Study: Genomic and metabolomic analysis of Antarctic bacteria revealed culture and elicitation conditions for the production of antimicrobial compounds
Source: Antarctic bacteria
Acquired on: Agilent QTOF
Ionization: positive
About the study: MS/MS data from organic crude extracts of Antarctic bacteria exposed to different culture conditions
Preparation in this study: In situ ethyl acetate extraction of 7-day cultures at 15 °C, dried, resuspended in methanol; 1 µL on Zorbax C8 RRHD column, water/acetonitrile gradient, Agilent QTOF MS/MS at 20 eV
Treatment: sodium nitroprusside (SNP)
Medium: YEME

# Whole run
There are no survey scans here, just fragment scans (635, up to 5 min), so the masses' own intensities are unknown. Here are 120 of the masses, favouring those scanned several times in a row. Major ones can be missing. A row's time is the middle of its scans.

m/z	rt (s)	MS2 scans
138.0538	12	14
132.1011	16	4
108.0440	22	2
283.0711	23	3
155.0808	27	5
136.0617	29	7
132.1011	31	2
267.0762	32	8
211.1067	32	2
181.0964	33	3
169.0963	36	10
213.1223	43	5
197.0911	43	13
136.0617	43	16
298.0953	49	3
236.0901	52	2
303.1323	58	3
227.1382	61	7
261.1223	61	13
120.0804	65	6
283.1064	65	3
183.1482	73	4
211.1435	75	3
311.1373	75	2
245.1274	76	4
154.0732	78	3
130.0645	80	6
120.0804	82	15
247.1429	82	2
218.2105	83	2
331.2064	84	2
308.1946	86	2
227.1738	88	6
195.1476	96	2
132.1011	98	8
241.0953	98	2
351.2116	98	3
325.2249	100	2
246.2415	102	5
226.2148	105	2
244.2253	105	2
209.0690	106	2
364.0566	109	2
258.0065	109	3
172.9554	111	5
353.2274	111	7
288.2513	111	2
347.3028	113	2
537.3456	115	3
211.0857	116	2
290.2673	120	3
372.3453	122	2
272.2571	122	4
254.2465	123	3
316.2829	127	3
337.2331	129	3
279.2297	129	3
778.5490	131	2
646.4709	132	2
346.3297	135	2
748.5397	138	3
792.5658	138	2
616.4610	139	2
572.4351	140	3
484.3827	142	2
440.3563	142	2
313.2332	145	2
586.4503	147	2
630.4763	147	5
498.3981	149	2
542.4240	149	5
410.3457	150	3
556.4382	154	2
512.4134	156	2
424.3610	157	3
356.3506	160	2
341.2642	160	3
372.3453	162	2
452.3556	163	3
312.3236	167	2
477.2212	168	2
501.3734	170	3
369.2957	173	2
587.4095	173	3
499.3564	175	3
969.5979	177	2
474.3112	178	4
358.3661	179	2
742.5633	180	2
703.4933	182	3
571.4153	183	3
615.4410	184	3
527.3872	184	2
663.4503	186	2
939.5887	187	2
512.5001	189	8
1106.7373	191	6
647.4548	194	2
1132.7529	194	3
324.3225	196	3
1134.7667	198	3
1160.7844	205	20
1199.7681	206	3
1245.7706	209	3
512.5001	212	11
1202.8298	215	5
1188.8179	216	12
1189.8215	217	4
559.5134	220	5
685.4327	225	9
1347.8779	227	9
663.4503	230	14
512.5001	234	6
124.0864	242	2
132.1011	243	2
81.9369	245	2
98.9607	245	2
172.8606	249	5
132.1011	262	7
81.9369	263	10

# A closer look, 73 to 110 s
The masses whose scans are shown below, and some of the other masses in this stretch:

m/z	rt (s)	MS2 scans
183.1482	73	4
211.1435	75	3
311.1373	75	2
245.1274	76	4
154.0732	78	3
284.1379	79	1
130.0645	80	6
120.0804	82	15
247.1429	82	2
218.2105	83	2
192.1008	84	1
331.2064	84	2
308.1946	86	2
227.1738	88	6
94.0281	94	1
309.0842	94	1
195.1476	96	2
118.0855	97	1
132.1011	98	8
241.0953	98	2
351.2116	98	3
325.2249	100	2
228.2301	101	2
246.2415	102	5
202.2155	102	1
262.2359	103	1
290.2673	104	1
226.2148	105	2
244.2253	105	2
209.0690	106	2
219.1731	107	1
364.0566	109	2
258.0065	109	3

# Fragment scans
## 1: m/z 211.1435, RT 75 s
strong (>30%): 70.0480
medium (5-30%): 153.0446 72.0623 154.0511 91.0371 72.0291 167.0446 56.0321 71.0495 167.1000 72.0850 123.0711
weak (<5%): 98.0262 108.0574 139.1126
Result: Tentative composition C11H19N2O2+. A better scan would help confirm this. Some main peaks are unassigned, so the spectrum may be mixed.

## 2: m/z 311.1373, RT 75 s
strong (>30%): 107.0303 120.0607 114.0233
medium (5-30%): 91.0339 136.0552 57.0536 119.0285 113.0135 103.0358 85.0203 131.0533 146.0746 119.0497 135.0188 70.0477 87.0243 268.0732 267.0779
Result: Ion formula C18H19N2O3+; adduct and structure open. A better scan would help confirm this. Some main peaks are unassigned, so the spectrum may be mixed.

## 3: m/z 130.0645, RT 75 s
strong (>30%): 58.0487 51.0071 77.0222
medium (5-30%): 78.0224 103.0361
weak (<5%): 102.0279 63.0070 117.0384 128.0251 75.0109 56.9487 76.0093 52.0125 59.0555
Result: Ion formula C9H8N+; adduct and structure open. A better scan would help confirm this. Some main peaks are unassigned, so the spectrum may be mixed.

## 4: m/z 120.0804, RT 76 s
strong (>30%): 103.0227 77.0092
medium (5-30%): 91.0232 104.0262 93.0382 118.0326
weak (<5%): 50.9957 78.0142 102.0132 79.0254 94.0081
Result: Tentative composition C8H10N+. Some main peaks are unassigned, so the spectrum may be mixed.

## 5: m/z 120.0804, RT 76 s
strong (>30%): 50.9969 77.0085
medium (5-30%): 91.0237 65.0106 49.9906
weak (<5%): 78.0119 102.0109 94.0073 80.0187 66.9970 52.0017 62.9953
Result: Tentative composition C8H10N+. A better scan would help confirm this. Some main peaks are unassigned, so the spectrum may be mixed.

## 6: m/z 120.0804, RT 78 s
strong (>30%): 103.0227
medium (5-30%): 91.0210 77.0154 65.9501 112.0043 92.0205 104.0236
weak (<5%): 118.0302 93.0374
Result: Tentative composition C8H10N+.

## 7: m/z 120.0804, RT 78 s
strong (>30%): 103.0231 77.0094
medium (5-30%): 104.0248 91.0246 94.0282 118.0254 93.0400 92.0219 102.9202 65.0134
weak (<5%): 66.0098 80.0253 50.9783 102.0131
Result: Tentative composition C8H10N+. Some main peaks are unassigned, so the spectrum may be mixed.

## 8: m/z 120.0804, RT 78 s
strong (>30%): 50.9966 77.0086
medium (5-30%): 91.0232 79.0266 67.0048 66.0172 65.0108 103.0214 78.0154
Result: Tentative composition C8H10N+. A better scan would help confirm this. Some main peaks are unassigned, so the spectrum may be mixed.

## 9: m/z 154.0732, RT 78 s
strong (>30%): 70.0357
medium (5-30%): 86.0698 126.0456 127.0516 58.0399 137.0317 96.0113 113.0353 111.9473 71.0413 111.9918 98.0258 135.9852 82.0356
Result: Tentative composition C5H8N5O+. A better scan would help confirm this.

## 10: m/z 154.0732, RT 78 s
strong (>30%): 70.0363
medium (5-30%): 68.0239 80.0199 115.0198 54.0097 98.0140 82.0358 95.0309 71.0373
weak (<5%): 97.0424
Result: Tentative composition C5H8N5O+. A better scan would help confirm this. Some main peaks are unassigned, so the spectrum may be mixed.

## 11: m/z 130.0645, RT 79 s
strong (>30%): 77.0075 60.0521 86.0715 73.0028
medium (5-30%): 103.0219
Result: Tentative composition C9H8N+. A better scan would help confirm this.

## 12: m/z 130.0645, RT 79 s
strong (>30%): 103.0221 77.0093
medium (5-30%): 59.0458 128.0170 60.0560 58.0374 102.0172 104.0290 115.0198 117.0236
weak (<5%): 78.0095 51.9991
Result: Tentative composition C9H8N+. A better scan would help confirm this.

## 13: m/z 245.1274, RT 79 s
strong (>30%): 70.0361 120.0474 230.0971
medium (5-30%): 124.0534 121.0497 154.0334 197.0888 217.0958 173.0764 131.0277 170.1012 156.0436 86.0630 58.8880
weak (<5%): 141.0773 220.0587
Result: Tentative composition C14H17N2O2+. A better scan would help confirm this.

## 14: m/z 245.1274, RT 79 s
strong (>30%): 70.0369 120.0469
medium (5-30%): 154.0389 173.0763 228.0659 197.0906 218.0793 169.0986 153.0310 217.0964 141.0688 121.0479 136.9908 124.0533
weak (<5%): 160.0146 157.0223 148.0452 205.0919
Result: Tentative composition C14H17N2O2+. A better scan would help confirm this. Some main peaks are unassigned, so the spectrum may be mixed.

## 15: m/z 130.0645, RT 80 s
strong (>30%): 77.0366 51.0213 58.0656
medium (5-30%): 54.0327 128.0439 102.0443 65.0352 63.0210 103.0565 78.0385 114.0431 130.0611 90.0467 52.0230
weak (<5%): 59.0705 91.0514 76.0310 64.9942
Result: Ion formula C9H8N+; adduct and structure open. A better scan would help confirm this.

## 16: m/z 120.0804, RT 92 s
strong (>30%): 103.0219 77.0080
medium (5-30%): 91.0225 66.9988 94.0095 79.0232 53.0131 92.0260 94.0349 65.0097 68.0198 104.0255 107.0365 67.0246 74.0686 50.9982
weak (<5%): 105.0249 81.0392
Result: Tentative composition C8H10N+. Some main peaks are unassigned, so the spectrum may be mixed.

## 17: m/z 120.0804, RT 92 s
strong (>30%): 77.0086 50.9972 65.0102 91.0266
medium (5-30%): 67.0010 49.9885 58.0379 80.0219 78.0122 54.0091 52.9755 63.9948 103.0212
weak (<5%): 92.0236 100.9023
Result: Tentative composition C8H10N+. A better scan would help confirm this. Some main peaks are unassigned, so the spectrum may be mixed.

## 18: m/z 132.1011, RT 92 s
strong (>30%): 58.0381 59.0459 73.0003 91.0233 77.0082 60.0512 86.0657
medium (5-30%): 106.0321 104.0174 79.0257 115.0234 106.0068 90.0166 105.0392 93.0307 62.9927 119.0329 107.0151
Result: Ion formula C6H14NO2+; adduct and structure open. Some main peaks are unassigned, so the spectrum may be mixed.

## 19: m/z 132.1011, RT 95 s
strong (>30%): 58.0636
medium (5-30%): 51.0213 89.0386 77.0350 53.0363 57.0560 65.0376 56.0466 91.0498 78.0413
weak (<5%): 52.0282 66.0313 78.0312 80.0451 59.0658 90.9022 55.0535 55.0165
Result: Ion formula C6H14NO2+; adduct and structure open. A better scan would help confirm this. (p = 0.98).
Peaks: 51.0213: C4H3+ | 58.0636: C3H8N+ | 65.0376: C5H5+

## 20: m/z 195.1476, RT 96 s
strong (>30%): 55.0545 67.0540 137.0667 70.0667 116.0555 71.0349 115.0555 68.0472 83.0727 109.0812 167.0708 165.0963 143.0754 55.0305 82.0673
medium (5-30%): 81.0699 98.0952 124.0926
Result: Tentative composition C11H19N2O+. A better scan would help confirm this. Some main peaks are unassigned, so the spectrum may be mixed.

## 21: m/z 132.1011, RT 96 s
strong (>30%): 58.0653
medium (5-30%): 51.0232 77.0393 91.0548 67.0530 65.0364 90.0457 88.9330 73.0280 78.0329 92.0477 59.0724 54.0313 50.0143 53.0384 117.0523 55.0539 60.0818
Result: Likely formula C6H13NO2 ([M+H]+, ion C6H14NO2+). (p = 0.82).
Peaks: 51.0232: C4H3+ | 53.0384: C4H5+ | 55.0539: C4H7+ | 58.0653: C3H8N+ | 60.0818: C3H10N+ | 67.0530: C5H7+ | 73.0280: C3H5O2+

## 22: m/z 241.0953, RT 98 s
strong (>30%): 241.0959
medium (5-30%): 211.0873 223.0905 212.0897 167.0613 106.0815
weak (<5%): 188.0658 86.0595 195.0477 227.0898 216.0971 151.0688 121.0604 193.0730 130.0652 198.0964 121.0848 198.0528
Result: Tentative composition C14H13N2O2+. A better scan would help confirm this.

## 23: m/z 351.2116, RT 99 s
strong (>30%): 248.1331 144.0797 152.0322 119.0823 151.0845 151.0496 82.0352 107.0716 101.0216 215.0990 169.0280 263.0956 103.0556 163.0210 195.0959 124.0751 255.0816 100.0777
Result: Formula: undetermined. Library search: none.

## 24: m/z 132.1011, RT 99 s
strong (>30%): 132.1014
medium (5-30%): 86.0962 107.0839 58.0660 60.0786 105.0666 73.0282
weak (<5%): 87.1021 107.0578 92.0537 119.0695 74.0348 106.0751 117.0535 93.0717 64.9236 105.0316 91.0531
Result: Likely formula C6H13NO2 ([M+H]+, ion C6H14NO2+).

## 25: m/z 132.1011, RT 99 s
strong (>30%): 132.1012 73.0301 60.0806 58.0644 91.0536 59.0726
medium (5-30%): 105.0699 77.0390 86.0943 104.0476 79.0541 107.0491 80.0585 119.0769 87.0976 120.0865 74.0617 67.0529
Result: Ion formula C6H14NO2+; adduct and structure open. A better scan would help confirm this.

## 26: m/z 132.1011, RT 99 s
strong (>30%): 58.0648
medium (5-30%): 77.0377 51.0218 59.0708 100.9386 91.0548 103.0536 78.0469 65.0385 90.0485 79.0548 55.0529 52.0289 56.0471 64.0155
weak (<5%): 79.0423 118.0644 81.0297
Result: Likely formula C6H13NO2 ([M+H]+, ion C6H14NO2+). (p = 0.70).
Peaks: 51.0218: C4H3+ | 55.0529: C4H7+ | 58.0648: C3H8N+ | 65.0385: C5H5+ | 79.0548: C6H7+
Possible structures (probability): Alanine betaine, CC(C(=O)[O-])[N+](C)(C)C as [M+H]+: 28% | (2-methoxy-2-oxoethyl)-trimethylazanium, COC(=O)C[N+](C)(C)C as [M]+: 7% | Beta-alanine betaine, C[N+](C)(C)CCC(=O)[O-] as [M+H]+: 4% | (3-hydroxy-2-oxopropyl)-trimethylazanium, C[N+](C)(C)CC(=O)CO as [M]+: 4% | none of these: 57%

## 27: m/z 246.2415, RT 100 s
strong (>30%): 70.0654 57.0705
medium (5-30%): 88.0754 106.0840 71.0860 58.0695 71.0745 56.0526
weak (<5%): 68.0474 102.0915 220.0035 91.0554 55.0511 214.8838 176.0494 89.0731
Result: Ion formula C14H32NO2+; adduct and structure open. A better scan would help confirm this. (p = 0.96).
Peaks: 57.0705: C4H9+ | 70.0654: C4H8N+ | 71.0860: C5H11+ | 88.0754: C4H10NO+

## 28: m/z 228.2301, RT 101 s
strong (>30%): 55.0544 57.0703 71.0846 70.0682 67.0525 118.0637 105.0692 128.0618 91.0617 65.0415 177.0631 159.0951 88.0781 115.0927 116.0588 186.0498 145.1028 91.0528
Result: Tentative composition C14H30NO+. A better scan would help confirm this. Some main peaks are unassigned, so the spectrum may be mixed.

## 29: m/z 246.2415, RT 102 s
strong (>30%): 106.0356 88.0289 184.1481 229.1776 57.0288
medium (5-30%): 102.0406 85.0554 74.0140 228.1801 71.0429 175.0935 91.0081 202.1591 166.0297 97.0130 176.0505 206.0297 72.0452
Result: Tentative composition C14H32NO2+. A better scan would help confirm this. Some main peaks are unassigned, so the spectrum may be mixed.

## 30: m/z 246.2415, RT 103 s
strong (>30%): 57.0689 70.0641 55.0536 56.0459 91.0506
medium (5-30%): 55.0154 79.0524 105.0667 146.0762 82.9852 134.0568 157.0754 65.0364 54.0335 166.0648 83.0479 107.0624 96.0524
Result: Tentative composition C14H32NO2+. (p = 0.86).
Peaks: 54.0335: C3H4N+ | 55.0536: C4H7+ | 57.0689: C4H9+ | 70.0641: C4H8N+ | 79.0524: C6H7+ | 83.0479: C5H7O+

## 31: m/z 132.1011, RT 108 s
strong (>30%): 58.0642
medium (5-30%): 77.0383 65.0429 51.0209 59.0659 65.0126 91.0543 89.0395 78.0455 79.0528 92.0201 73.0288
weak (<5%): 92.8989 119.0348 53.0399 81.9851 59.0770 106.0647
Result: Likely formula C6H13NO2 ([M+H]+, ion C6H14NO2+). A better scan would help confirm this. (p = 0.82).
Peaks: 53.0399: C4H5+ | 58.0642: C3H8N+ | 73.0288: C3H5O2+ | 79.0528: C6H7+

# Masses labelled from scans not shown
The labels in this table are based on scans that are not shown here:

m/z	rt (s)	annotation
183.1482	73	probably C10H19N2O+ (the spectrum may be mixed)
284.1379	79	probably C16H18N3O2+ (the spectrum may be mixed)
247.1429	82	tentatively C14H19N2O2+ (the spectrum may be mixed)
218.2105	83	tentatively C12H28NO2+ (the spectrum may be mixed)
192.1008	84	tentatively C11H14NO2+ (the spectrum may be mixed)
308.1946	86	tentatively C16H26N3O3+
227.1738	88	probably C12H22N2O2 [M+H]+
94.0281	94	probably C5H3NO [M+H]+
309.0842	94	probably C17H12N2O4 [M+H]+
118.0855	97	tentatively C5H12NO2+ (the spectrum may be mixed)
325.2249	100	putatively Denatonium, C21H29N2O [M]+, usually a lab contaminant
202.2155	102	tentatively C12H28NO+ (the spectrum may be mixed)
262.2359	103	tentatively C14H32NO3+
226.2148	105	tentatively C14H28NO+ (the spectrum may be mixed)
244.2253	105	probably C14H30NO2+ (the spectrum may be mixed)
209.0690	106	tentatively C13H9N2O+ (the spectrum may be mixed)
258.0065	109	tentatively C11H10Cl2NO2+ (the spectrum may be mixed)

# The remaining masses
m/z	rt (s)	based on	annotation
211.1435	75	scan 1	tentatively C11H19N2O2+ (the spectrum may be mixed)
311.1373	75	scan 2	probably C18H19N2O3+ (the spectrum may be mixed)
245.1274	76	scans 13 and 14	tentatively C14H17N2O2+
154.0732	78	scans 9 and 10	tentatively C5H8N5O+
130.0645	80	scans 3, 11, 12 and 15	probably C9H8N+ (the spectrum may be mixed)
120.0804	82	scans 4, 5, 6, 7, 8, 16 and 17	tentatively C8H10N+ (the spectrum may be mixed)
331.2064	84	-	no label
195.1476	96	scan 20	tentatively C11H19N2O+ (the spectrum may be mixed)
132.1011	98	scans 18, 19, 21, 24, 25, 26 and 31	probably C6H13NO2 [M+H]+
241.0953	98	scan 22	tentatively C14H13N2O2+
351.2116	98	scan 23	no label
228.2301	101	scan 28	tentatively C14H30NO+ (the spectrum may be mixed)
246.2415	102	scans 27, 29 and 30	probably C14H32NO2+
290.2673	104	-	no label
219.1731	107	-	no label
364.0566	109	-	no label